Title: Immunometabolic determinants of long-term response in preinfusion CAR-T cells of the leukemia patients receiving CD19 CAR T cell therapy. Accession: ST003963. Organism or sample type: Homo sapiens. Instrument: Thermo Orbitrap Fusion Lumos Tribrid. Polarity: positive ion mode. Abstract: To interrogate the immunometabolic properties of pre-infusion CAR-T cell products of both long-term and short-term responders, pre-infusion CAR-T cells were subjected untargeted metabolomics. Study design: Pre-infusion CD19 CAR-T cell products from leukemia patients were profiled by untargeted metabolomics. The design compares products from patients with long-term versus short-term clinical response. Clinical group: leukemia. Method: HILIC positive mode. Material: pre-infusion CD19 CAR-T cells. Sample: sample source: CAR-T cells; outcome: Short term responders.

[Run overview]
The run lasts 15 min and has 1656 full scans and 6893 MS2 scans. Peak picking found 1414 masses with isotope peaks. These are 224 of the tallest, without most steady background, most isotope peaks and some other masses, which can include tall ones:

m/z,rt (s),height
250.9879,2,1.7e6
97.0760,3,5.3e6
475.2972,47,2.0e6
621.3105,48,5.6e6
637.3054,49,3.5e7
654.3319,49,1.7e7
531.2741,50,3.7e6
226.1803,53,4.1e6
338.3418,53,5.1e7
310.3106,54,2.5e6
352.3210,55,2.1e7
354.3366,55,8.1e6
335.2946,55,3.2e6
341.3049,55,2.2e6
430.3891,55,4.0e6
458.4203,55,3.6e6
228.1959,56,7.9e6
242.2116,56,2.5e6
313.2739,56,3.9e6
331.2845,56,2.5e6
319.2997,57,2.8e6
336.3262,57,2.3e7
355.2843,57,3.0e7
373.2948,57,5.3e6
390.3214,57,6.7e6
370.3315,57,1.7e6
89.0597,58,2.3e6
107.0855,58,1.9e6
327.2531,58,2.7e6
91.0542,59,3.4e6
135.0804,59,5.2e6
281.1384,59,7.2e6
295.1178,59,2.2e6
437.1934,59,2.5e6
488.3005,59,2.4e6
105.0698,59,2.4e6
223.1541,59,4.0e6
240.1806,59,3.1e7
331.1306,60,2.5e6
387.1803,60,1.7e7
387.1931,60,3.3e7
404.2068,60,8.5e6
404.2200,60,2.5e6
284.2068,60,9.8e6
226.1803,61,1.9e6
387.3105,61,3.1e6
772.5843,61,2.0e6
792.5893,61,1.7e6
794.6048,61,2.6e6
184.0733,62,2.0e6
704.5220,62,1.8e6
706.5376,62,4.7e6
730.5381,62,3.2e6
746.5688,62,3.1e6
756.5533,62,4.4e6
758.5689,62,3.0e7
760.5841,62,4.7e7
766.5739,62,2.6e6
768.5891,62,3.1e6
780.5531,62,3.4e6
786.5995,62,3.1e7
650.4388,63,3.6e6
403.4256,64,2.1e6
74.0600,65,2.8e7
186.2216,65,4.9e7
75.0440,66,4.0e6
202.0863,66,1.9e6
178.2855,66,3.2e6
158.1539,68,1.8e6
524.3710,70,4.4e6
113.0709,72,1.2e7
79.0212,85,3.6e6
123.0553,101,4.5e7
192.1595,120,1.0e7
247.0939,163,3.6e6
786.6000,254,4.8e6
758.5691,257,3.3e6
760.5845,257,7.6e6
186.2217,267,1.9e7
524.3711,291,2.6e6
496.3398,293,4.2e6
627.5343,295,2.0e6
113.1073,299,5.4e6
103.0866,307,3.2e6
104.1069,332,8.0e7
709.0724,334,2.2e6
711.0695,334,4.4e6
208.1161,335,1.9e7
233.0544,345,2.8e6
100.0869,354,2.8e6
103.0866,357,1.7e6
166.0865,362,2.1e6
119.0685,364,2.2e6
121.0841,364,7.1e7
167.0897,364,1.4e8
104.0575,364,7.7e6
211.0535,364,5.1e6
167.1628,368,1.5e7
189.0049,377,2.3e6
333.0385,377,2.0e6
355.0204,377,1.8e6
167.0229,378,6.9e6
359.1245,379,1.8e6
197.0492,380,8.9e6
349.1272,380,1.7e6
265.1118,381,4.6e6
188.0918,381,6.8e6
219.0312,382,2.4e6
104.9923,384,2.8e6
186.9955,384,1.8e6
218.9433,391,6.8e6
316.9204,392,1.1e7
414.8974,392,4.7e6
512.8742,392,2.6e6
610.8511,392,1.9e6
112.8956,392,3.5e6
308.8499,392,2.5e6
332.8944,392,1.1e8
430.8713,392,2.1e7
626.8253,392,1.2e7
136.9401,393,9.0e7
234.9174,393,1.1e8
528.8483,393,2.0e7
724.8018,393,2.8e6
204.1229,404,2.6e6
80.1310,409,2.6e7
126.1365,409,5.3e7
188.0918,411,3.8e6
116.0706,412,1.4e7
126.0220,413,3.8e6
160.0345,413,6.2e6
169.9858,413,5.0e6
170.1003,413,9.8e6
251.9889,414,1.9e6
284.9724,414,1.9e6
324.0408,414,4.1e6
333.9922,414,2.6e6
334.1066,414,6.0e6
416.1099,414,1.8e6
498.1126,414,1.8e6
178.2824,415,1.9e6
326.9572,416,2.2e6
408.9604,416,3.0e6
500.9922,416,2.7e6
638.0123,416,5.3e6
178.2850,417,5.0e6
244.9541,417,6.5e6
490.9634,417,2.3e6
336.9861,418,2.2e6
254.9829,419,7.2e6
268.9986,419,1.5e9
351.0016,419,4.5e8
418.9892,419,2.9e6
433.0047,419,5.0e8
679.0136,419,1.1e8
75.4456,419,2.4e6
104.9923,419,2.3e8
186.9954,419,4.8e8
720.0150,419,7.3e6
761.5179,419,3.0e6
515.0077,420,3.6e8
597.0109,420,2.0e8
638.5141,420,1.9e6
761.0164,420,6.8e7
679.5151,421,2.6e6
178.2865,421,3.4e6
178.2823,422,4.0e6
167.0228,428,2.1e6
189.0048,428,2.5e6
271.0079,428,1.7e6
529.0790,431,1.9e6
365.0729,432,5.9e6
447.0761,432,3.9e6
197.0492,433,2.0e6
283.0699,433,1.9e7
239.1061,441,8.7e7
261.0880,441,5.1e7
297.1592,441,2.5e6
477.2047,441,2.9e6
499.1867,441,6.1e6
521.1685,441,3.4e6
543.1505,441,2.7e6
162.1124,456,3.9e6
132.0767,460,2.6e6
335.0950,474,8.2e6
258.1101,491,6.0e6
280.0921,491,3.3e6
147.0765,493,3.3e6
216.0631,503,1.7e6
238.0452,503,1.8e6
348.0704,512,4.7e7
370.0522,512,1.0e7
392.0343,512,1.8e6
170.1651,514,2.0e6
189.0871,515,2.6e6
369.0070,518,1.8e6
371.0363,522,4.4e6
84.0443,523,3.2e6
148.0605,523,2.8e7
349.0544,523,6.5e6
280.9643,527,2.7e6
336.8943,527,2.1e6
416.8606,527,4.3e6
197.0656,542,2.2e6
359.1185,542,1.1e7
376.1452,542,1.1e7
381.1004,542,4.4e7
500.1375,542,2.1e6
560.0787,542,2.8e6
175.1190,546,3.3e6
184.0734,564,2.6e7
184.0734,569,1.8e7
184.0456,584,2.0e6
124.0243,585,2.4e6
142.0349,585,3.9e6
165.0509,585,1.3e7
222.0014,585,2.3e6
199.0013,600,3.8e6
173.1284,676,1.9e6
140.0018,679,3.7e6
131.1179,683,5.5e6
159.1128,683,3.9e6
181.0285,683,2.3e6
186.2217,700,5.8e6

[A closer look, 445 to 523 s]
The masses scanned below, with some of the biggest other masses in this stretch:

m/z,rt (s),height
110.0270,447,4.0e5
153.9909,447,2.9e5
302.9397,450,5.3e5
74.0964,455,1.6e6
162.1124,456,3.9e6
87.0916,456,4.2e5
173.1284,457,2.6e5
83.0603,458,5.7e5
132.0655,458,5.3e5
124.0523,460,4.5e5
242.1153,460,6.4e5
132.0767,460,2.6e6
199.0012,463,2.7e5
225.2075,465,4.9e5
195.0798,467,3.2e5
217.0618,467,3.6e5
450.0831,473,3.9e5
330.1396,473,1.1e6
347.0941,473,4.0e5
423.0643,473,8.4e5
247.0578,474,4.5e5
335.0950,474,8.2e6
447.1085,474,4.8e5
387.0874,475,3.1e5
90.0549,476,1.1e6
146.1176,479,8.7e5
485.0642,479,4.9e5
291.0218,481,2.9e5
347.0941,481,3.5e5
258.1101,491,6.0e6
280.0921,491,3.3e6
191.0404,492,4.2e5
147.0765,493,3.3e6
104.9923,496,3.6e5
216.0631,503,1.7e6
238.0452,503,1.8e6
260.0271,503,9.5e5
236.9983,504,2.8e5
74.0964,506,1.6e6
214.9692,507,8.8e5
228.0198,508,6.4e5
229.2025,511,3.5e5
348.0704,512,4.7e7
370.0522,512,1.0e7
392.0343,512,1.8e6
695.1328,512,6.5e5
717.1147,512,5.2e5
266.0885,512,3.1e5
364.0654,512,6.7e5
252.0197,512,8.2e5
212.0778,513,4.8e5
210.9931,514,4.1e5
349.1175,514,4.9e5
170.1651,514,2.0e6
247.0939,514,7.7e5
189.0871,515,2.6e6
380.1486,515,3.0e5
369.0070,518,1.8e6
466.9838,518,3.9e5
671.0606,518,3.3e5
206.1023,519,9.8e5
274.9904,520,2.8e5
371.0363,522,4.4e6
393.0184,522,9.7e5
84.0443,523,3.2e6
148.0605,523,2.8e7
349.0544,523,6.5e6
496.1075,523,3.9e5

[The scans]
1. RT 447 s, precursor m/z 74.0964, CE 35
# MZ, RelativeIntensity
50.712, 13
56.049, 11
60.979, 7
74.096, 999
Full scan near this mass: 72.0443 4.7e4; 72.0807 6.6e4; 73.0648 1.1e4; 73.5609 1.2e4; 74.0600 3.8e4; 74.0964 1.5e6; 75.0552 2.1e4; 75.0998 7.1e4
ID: Ion formula C4H12N+; adduct and structure open. A better scan would help confirm this.

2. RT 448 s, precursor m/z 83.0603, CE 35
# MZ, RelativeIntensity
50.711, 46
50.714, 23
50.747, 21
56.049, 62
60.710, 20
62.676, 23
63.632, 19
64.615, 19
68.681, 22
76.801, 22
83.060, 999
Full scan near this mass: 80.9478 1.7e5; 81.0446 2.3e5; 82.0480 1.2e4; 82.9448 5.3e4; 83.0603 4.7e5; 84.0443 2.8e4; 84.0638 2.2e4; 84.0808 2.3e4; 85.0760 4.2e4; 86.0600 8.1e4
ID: Ion formula C4H7N2+; adduct and structure open. A better scan would help confirm this.

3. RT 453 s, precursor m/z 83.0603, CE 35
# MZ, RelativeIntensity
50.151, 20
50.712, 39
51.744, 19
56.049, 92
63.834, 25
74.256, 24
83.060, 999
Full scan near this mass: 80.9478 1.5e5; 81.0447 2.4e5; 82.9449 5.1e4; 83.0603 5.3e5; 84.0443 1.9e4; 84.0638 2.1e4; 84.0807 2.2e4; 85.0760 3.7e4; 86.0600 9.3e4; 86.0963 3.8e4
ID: Ion formula C4H7N2+; adduct and structure open. A better scan would help confirm this.

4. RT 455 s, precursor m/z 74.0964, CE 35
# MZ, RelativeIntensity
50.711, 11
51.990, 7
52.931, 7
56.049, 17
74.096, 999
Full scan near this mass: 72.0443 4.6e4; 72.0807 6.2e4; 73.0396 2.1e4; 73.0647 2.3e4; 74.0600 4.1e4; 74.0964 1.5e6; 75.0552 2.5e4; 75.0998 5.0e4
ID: Best ion formula, uncertain: C4H12N+. Possibly formed in the source.

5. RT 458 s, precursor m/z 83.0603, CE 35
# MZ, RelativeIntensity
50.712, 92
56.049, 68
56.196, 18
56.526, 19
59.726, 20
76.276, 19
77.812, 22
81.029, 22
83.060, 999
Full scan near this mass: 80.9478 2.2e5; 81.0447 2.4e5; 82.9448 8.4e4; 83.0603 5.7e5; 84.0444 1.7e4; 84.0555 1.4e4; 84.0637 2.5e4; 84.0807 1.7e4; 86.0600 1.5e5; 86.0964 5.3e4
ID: Ion formula C4H7N2+; adduct and structure open. A better scan would help confirm this.

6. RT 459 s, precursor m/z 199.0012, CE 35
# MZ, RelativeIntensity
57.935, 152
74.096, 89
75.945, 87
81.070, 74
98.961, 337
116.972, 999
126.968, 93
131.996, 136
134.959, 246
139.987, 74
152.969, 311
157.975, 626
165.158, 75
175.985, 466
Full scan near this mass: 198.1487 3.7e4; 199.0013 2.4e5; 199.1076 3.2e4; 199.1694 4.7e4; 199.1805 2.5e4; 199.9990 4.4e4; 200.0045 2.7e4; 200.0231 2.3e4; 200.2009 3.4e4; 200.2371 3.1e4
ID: Likely inorganic or metal-containing ion.

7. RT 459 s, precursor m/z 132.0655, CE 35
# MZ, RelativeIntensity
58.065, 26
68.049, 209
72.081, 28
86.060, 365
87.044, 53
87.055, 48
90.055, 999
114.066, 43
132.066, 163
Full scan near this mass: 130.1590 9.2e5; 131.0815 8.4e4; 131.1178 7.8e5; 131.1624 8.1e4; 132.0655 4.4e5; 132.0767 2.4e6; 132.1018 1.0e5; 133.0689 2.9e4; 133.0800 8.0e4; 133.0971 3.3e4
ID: Likely N-acetylalanine, CC(=O)NC(C)C(=O)O (C5H9NO3, [M+H]+). Likely class: Carboxylic acids and derivatives. The spectrum may be mixed.
Assigned peaks: 68.049 C4H6N+ (loss of CH2O2 + H2O); 86.060 C4H8NO+ (loss of CH2O2); 87.044 C4H7O2+ (loss of CH3NO); 90.055 C3H8NO2+ (loss of C2H2O); 132.066 C5H10NO3+ (precursor)
Chance of each structure for C5H9NO3 [M+H]+: N-acetylalanine, CC(=O)NC(C)C(=O)O, p=0.73; other, p=0.27

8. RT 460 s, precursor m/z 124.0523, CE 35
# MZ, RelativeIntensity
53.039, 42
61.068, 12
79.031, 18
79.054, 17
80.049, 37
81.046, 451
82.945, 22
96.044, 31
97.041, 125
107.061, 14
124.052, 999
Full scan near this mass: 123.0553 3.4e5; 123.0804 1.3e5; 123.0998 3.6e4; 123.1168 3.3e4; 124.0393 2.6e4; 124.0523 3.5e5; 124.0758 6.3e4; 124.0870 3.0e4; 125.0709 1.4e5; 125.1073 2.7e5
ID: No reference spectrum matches. No formula scored well. Mass differences fit HCN to 97.041, HNCO to 81.046. Low-mass fragments fit 96.044 C5H6NO+, 80.049 C5H6N+, 53.039 C4H5+.

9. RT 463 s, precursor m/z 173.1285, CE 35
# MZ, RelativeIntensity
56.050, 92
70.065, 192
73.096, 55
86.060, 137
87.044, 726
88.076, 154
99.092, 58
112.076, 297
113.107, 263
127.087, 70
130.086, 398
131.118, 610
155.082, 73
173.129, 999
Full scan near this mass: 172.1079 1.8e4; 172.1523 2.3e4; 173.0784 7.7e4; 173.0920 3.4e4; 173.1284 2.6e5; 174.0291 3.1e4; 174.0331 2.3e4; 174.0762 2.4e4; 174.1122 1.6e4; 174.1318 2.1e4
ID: Tentatively 1-[4-(2-hydroxyethyl)piperazin-1-yl]ethanone, CC(=O)N1CCN(CCO)CC1 or a related isomer (C8H16N2O2, [M+H]+).
Assigned peaks: 56.050 C3H6N+; 70.065 C4H8N+; 86.060 C4H8NO+ (loss of C4H9NO); 87.044 C4H7O2+ (loss of C4H10N2); 88.076 C4H10NO+ (loss of C4H7NO); 99.092 C5H11N2+ (loss of C3H6O2); 112.076 C6H10NO+ (loss of C2H7NO); 113.107 C6H13N2+ (loss of C2H4O2); 127.087 C6H11N2O+ (loss of C2H6O); 130.086 C6H12NO2+ (loss of C2H5N); 131.118 C6H15N2O+ (loss of C2H2O); 173.129 C8H17N2O2+ (precursor)
Chance of each structure for C8H16N2O2 [M+H]+: 1-[4-(2-hydroxyethyl)piperazin-1-yl]ethanone, CC(=O)N1CCN(CCO)CC1, p=0.40; 2-piperazin-1-ylethyl acetate, CC(=O)OCCN1CCNCC1, p=0.11; other, p=0.49

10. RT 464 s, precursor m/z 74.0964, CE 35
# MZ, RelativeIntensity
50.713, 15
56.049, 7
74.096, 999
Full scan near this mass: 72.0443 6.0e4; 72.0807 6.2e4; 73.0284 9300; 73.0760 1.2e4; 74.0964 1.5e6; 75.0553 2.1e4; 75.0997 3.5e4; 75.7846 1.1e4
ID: Ion formula C4H12N+; adduct and structure open. A better scan would help confirm this.

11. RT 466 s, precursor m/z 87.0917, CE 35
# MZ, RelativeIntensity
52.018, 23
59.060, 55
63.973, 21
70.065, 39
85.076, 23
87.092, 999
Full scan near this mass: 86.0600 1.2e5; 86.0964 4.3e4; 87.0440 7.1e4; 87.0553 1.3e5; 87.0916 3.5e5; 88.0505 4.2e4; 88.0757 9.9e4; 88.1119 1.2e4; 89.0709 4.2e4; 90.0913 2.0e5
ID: Ion C4H11N2+, likely [M+H]+ of C4H10N2; structure open.
Assigned peaks: 59.060 C2H7N2+ (loss of C2H4); 70.065 C4H8N+ (loss of NH3); 87.092 C4H11N2+ (precursor)
Chance of each structure: 1-ethenyl-1-ethylhydrazine, C=CN(N)CC as [M+H]+, p=0.03; (3-methylaziridin-2-yl)methanamine, CC1NC1CN as [M+H]+, p=0.03; 1-methylazetidin-1-ium-1-amine, C[N+]1(N)CCC1 as [M]+, p=0.03; 2,3-dimethylaziridin-1-amine, CC1C(C)N1N as [M+H]+, p=0.03; other, p=0.88

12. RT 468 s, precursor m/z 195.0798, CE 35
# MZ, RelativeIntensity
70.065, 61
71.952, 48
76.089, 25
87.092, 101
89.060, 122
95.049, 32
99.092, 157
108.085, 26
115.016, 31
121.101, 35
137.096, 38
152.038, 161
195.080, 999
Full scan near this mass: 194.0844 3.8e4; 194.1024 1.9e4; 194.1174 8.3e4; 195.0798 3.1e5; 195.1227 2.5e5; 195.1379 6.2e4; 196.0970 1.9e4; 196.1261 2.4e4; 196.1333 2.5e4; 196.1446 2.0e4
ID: Tentatively 2-piperazin-1-ylethanesulfonic acid, O=S(=O)(O)CCN1CCNCC1 (C6H14N2O3S, [M+H]+). The spectrum may be mixed.
Assigned peaks: 70.065 C4H8N+; 87.092 C4H11N2+; 89.060 C4H9O2+; 95.049 C6H7O+; 99.092 C5H11N2+ (loss of CH4O3S); 152.038 C4H10NO3S+ (loss of C2H5N); 195.080 C6H15N2O3S+ (precursor)
Chance of each structure for C6H14N2O3S [M+H]+: 2-piperazin-1-ylethanesulfonic acid, O=S(=O)(O)CCN1CCNCC1, p=0.60; other, p=0.40

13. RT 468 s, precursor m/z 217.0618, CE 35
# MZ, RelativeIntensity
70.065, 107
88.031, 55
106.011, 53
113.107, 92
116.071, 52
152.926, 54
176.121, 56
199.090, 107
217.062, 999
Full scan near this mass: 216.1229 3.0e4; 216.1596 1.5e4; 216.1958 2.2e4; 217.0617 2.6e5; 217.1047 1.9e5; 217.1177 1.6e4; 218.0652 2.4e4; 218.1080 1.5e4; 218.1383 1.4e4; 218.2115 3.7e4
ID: Comes out with scan 12, and the two masses fit one molecule, C6H14N2O3S, as [M+H]+ there and [M+Na]+ here. So this ion is probably C6H14N2NaO3S+.

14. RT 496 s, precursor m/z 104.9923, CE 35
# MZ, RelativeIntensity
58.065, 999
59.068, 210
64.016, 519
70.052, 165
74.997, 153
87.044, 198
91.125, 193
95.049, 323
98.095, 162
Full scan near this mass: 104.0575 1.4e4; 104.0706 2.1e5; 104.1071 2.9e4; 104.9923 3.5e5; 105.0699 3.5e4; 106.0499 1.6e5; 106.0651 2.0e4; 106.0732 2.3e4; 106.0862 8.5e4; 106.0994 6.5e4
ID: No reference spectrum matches. No formula scored well.

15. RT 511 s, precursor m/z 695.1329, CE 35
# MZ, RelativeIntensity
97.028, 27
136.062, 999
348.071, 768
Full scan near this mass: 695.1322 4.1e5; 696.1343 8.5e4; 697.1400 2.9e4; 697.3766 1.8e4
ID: Ion formula C20H29N10O14P2+; adduct and structure open. Likely class: Purine nucleotides.
Assigned peaks: 136.062 C5H6N5+

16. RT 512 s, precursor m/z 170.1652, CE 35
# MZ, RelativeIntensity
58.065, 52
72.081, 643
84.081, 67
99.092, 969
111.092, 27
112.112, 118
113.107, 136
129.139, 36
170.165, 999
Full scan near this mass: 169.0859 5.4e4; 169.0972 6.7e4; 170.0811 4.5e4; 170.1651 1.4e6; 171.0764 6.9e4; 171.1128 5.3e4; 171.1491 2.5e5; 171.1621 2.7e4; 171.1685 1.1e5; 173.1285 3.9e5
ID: Ion C9H20N3+, likely [M+H]+ of C9H19N3; structure open.
Assigned peaks: 58.065 C3H8N+; 72.081 C4H10N+ (loss of C5H10N2); 84.081 C5H10N+ (loss of C4H10N2); 99.092 C5H11N2+ (loss of C4H9N); 112.112 C7H14N+ (loss of C2H6N2); 113.107 C6H13N2+ (loss of C3H7N); 170.165 C9H20N3+ (precursor)

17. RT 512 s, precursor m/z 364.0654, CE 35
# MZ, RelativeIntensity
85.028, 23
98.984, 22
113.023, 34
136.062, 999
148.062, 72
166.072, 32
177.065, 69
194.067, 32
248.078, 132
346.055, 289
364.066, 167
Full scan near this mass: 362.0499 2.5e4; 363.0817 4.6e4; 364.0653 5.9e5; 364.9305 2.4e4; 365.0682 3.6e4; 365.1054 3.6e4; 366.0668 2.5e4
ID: Ion C10H15N5O8P+, likely [M+H]+ of C10H14N5O8P; structure open.
Assigned peaks: 136.062 C5H6N5+; 148.062 C6H6N5+; 346.055 C10H13N5O7P+ (loss of H2O); 364.066 C10H15N5O8P+ (precursor)
Chance of each structure for C10H14N5O8P [M+H]+: Fosdenopterin, Nc1nc2c(c(=O)[nH]1)NC1C(N2)OC2COP(=O)(O)OC2C1(O)O, p=0.07; Nc1ncnc2c1ncn2C1(O)OC(COP(=O)(O)O)C(O)C1O (in silico), p=0.03; other, p=0.90

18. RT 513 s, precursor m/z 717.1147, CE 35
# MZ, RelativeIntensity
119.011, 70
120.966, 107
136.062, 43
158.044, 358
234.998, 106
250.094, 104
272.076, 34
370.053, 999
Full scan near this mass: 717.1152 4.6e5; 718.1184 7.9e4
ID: Ion formula C20H28N10NaO14P2+; adduct and structure open. Likely class: Purine nucleotides.
Assigned peaks: 119.011 C5H4NaO2+; 136.062 C5H6N5+

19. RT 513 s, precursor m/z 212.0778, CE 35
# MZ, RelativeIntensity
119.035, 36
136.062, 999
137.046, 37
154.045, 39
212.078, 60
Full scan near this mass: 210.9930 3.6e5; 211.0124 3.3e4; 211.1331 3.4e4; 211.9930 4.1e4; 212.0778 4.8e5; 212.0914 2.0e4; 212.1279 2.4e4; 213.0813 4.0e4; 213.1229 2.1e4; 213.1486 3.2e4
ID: Ion C7H10N5O3+, likely [M+H]+ of C7H9N5O3; structure open. Likely class: Imidazopyrimidines.
Assigned peaks: 136.062 C5H6N5+ (loss of C2H4O3); 212.078 C7H10N5O3+ (precursor)
Chance of each structure for C7H9N5O3 [M+H]+: 2-(6-aminopurin-9-yl)ethane-1,1,2-triol, Nc1ncnc2c1ncn2C(O)C(O)O, p=0.33; Nc1ncnc2c1ncn2C(O)(O)CO (in silico), p=0.07; other, p=0.60

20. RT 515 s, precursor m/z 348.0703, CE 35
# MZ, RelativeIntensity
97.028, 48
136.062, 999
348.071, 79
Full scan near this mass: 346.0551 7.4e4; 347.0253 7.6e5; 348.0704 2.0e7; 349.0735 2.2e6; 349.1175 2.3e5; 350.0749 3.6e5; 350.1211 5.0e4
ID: Tentatively adenosine 5'-monophosphate, Nc1ncnc2c1ncn2C1OC(COP(=O)(O)O)C(O)C1O or a related isomer (C10H14N5O7P, [M+H]+). A better scan would help confirm this.
Assigned peaks: 97.028 C5H5O2+; 136.062 C5H6N5+; 348.071 C10H15N5O7P+ (precursor)
Chance of each structure for C10H14N5O7P [M+H]+: adenosine 5'-monophosphate, Nc1ncnc2c1ncn2C1OC(COP(=O)(O)O)C(O)C1O, p=0.39; 2'-Adenylic acid, Nc1ncnc2c1ncn2C1OC(CO)C(O)C1OP(=O)(O)O, p=0.04; Alpha-adenosine monophosphate, Nc1ncnc2ncn(C3OC(COP(=O)(O)O)C(O)C3O)c12, p=0.03; other, p=0.54

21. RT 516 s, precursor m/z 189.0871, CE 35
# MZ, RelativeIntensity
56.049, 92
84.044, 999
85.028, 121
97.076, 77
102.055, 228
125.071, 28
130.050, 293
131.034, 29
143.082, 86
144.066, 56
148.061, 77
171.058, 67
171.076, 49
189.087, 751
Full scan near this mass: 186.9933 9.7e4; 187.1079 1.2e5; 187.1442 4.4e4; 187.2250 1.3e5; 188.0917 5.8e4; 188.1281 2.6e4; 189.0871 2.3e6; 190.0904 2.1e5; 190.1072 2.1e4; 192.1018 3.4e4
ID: Ion C7H13N2O4+, likely [M+H]+ of C7H12N2O4; structure open. Likely class: Carboxylic acids and derivatives.
Assigned peaks: 56.049 C3H6N+; 84.044 C4H6NO+; 85.028 C4H5O2+; 97.076 C5H9N2+ (loss of C2H4O4); 102.055 C4H8NO2+ (loss of C3H5NO2); 130.050 C5H8NO3+ (loss of C2H5NO); 143.082 C6H11N2O2+ (loss of CH2O2); 144.066 C6H10NO3+ (loss of CH3NO); 148.061 C5H10NO4+ (loss of C2H3N); 171.076 C7H11N2O3+ (loss of H2O); 189.087 C7H13N2O4+ (precursor)
Chance of each structure for C7H12N2O4 [M+H]+: 2-(1-aminoethylideneamino)pentanedioic acid, CC(N)=NC(CCC(=O)O)C(=O)O, p=0.39; 2-(ethyldiazenyl)pentanedioic acid, CCN=NC(CCC(=O)O)C(=O)O, p=0.06; 2-(methyliminomethylamino)pentanedioic acid, CN=CNC(CCC(=O)O)C(=O)O, p=0.05; other, p=0.50

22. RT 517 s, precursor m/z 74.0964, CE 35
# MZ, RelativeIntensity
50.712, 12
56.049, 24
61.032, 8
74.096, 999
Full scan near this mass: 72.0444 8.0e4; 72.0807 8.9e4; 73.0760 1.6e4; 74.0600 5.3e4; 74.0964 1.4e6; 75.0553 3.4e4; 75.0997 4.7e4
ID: Ion formula C4H12N+; adduct and structure open. A better scan would help confirm this.

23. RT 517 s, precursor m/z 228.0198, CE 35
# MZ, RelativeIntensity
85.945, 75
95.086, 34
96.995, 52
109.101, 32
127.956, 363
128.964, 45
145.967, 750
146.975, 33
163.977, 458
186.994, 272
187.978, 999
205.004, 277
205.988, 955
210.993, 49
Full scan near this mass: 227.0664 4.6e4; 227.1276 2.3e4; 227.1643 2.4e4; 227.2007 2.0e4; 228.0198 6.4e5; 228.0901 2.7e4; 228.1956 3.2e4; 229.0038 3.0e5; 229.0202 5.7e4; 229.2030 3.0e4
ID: Likely inorganic or metal-containing ion.

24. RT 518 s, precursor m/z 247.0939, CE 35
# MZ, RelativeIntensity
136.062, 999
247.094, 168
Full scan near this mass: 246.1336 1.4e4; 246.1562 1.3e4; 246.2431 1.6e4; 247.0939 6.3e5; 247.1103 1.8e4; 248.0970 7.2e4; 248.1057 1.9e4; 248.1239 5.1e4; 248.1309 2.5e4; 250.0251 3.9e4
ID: Ion formula C10H11N6O2+; adduct and structure open. A better scan would help confirm this.
Assigned peaks: 136.062 C5H6N5+; 247.094 C10H11N6O2+ (precursor)
Chance of each structure for C10H10N6O2 [M+H]+: Nc1ncnc2c1ncn2C1CCC(=O)NC1=O (in silico), p=0.08; O=C1CCC(C(=O)Nc2ncnc3nc[nH]c23)N1 (in silico), p=0.04; other, p=0.88

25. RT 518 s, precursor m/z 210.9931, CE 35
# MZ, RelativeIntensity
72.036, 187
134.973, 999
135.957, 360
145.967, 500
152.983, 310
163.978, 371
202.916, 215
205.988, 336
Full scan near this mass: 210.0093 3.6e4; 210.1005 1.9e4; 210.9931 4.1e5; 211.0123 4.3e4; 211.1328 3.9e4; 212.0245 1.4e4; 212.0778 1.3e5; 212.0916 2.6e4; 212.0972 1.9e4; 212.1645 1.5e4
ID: Likely inorganic or metal-containing ion.

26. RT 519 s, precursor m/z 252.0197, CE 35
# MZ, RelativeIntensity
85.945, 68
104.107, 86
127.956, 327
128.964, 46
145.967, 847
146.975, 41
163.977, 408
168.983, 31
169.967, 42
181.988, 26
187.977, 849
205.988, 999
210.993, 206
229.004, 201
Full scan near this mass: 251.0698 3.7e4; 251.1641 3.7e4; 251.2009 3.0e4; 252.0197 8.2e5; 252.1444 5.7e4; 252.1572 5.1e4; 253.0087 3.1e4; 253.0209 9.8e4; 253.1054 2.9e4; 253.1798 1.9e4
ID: Likely inorganic or metal-containing ion.

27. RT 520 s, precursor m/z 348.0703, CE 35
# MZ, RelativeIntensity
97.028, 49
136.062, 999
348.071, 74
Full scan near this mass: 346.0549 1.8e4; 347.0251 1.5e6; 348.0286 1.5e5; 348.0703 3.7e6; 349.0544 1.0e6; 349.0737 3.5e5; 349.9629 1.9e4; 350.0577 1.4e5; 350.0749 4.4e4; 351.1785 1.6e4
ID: Tentatively adenosine 5'-monophosphate, Nc1ncnc2c1ncn2C1OC(COP(=O)(O)O)C(O)C1O or a related isomer (C10H14N5O7P, [M+H]+).
Assigned peaks: 97.028 C5H5O2+; 136.062 C5H6N5+; 348.071 C10H15N5O7P+ (precursor)
Chance of each structure for C10H14N5O7P [M+H]+: adenosine 5'-monophosphate, Nc1ncnc2c1ncn2C1OC(COP(=O)(O)O)C(O)C1O, p=0.43; 2'-Adenylic acid, Nc1ncnc2c1ncn2C1OC(CO)C(O)C1OP(=O)(O)O, p=0.05; Alpha-adenosine monophosphate, Nc1ncnc2ncn(C3OC(COP(=O)(O)O)C(O)C3O)c12, p=0.03; other, p=0.49

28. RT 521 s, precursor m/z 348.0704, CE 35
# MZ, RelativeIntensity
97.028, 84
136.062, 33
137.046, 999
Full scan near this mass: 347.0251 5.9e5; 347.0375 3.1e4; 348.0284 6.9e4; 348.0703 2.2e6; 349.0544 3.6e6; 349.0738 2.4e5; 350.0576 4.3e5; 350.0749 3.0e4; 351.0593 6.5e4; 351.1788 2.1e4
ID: Likely adenosine 5'-monophosphate, Nc1ncnc2c1ncn2C1OC(COP(=O)(O)O)C(O)C1O or a close isomer (C10H14N5O7P, [M+H]+). Likely class: Purine nucleotides.
Assigned peaks: 97.028 C5H5O2+; 137.046 C5H5N4O+
Chance of each structure for C10H14N5O7P [M+H]+: adenosine 5'-monophosphate, Nc1ncnc2c1ncn2C1OC(COP(=O)(O)O)C(O)C1O, p=0.20; 2'-Adenylic acid, Nc1ncnc2c1ncn2C1OC(CO)C(O)C1OP(=O)(O)O, p=0.03; 7-(5-O-phosphono-ribofuranosyl)-7H-purin-2-amine, N=c1nc2ncn(C3OC(COP(=O)(O)O)C(O)C3O)c2c[nH]1, p=0.03; other, p=0.74

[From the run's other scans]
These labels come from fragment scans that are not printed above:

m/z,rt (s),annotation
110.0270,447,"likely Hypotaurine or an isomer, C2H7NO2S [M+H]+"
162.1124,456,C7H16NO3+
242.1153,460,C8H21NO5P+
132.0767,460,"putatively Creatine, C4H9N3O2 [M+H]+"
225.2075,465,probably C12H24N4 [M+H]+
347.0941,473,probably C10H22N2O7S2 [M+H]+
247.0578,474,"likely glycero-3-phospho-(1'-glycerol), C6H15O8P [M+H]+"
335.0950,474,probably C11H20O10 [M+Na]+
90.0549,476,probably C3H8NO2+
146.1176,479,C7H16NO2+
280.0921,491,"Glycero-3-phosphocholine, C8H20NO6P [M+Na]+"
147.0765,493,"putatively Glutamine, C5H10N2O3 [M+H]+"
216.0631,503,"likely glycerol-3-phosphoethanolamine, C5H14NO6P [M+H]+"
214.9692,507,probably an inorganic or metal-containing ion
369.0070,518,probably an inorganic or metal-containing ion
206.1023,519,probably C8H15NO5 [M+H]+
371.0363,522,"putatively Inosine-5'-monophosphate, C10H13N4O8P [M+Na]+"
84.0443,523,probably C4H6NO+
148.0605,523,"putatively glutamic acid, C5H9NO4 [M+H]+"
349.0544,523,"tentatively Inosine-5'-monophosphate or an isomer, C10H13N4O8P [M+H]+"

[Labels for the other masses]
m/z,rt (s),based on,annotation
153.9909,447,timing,probably [M+2Na-H]+ of the molecule that gives 110.0270 (likely Hypotaurine or an isomer)
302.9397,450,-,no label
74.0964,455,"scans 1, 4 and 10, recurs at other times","probably C4H12N+ (perhaps background, or a peak's tail)"
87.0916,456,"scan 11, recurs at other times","probably C4H10N2 [M+H]+ (perhaps background, or a peak's tail)"
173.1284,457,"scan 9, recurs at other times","tentatively 1-[4-(2-hydroxyethyl)piperazin-1-yl]ethanone or an isomer, C8H16N2O2 [M+H]+ (perhaps background, or a peak's tail)"
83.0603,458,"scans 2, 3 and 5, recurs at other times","probably C4H7N2+ (perhaps background, or a peak's tail)"
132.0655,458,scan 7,"likely N-acetylalanine, C5H9NO3 [M+H]+ (the spectrum may be mixed)"
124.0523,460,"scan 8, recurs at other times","no label (perhaps background, or a peak's tail)"
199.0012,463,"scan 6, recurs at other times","probably an inorganic or metal-containing ion (perhaps background, or a peak's tail)"
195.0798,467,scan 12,"tentatively 2-piperazin-1-ylethanesulfonic acid, C6H14N2O3S [M+H]+ (the spectrum may be mixed), usually a lab contaminant"
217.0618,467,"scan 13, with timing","probably [M+Na]+ of the molecule that gives 195.0798 (tentatively 2-piperazin-1-ylethanesulfonic acid), usually a lab contaminant"
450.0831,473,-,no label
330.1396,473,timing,probably [M+NH4]+ of the molecule that gives 335.0950 (C11H20O10)
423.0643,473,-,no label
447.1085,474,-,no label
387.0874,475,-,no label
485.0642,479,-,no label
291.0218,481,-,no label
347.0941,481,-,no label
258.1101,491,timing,probably [M+H]+ of the molecule that gives 280.0921 (Glycero-3-phosphocholine)
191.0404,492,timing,probably [M+2Na-H]+ of the molecule that gives 147.0765 (putatively Glutamine)
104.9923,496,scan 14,no label
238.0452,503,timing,probably [M+Na]+ of the molecule that gives 216.0631 (likely glycerol-3-phosphoethanolamine)
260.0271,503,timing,probably [M+2Na-H]+ of the molecule that gives 216.0631 (likely glycerol-3-phosphoethanolamine)
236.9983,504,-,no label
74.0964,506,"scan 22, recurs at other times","probably C4H12N+ (perhaps background, or a peak's tail)"
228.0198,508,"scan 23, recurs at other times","probably an inorganic or metal-containing ion (perhaps background, or a peak's tail)"
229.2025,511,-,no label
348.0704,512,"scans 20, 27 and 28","likely adenosine 5'-monophosphate or an isomer, C10H14N5O7P [M+H]+"
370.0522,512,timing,probably [M+Na]+ of the molecule that gives 348.0704 (likely adenosine 5'-monophosphate or an isomer)
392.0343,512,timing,probably [M+2Na-H]+ of the molecule that gives 348.0704 (likely adenosine 5'-monophosphate or an isomer)
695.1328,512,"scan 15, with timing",probably [2M+H]+ of the molecule that gives 348.0704 (likely adenosine 5'-monophosphate or an isomer)
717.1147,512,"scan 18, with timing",probably [2M+Na]+ of the molecule that gives 348.0704 (likely adenosine 5'-monophosphate or an isomer)
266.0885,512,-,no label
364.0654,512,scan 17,probably C10H14N5O8P [M+H]+
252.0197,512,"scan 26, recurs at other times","probably an inorganic or metal-containing ion (perhaps background, or a peak's tail)"
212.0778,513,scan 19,probably C7H9N5O3 [M+H]+
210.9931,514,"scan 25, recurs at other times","probably an inorganic or metal-containing ion (perhaps background, or a peak's tail)"
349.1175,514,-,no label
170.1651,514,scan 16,probably C9H19N3 [M+H]+
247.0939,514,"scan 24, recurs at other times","probably C10H11N6O2+ (perhaps background, or a peak's tail)"
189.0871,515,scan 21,probably C7H12N2O4 [M+H]+
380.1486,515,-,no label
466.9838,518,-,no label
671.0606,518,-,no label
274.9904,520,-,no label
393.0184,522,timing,probably [M+2Na-H]+ of the molecule that gives 371.0363 (putatively Inosine-5'-monophosphate)
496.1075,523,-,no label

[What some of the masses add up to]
- At 447 s, 2 masses probably come from one molecule, likely Hypotaurine or an isomer (C2H7NO2S): 110.0270 [M+H]+ and 153.9909 [M+2Na-H]+.
- At 467 s, 2 masses probably come from one molecule, tentatively 2-piperazin-1-ylethanesulfonic acid (C6H14N2O3S), usually a lab contaminant: 195.0798 [M+H]+ and 217.0618 [M+Na]+.
- At 474 s, 2 masses probably come from one molecule, C11H20O10: 335.0950 [M+Na]+ and 330.1396 [M+NH4]+.
- At 491 s, 2 masses probably come from one molecule, Glycero-3-phosphocholine (C8H20NO6P): 280.0921 [M+Na]+ and 258.1101 [M+H]+.
- At 493 s, 2 masses probably come from one molecule, putatively Glutamine (C5H10N2O3): 147.0765 [M+H]+ and 191.0404 [M+2Na-H]+.
- At 503 s, 3 masses probably come from one molecule, likely glycerol-3-phosphoethanolamine (C5H14NO6P): 216.0631 [M+H]+, 238.0452 [M+Na]+ and 260.0271 [M+2Na-H]+.
- At 512 s, 5 masses probably come from one molecule, likely adenosine 5'-monophosphate or an isomer (C10H14N5O7P): 348.0704 [M+H]+, 370.0522 [M+Na]+, 392.0343 [M+2Na-H]+, 695.1328 [2M+H]+ and 717.1147 [2M+Na]+.
- At 522 s, 2 masses probably come from one molecule, putatively Inosine-5'-monophosphate (C10H13N4O8P): 371.0363 [M+Na]+ and 393.0184 [M+2Na-H]+.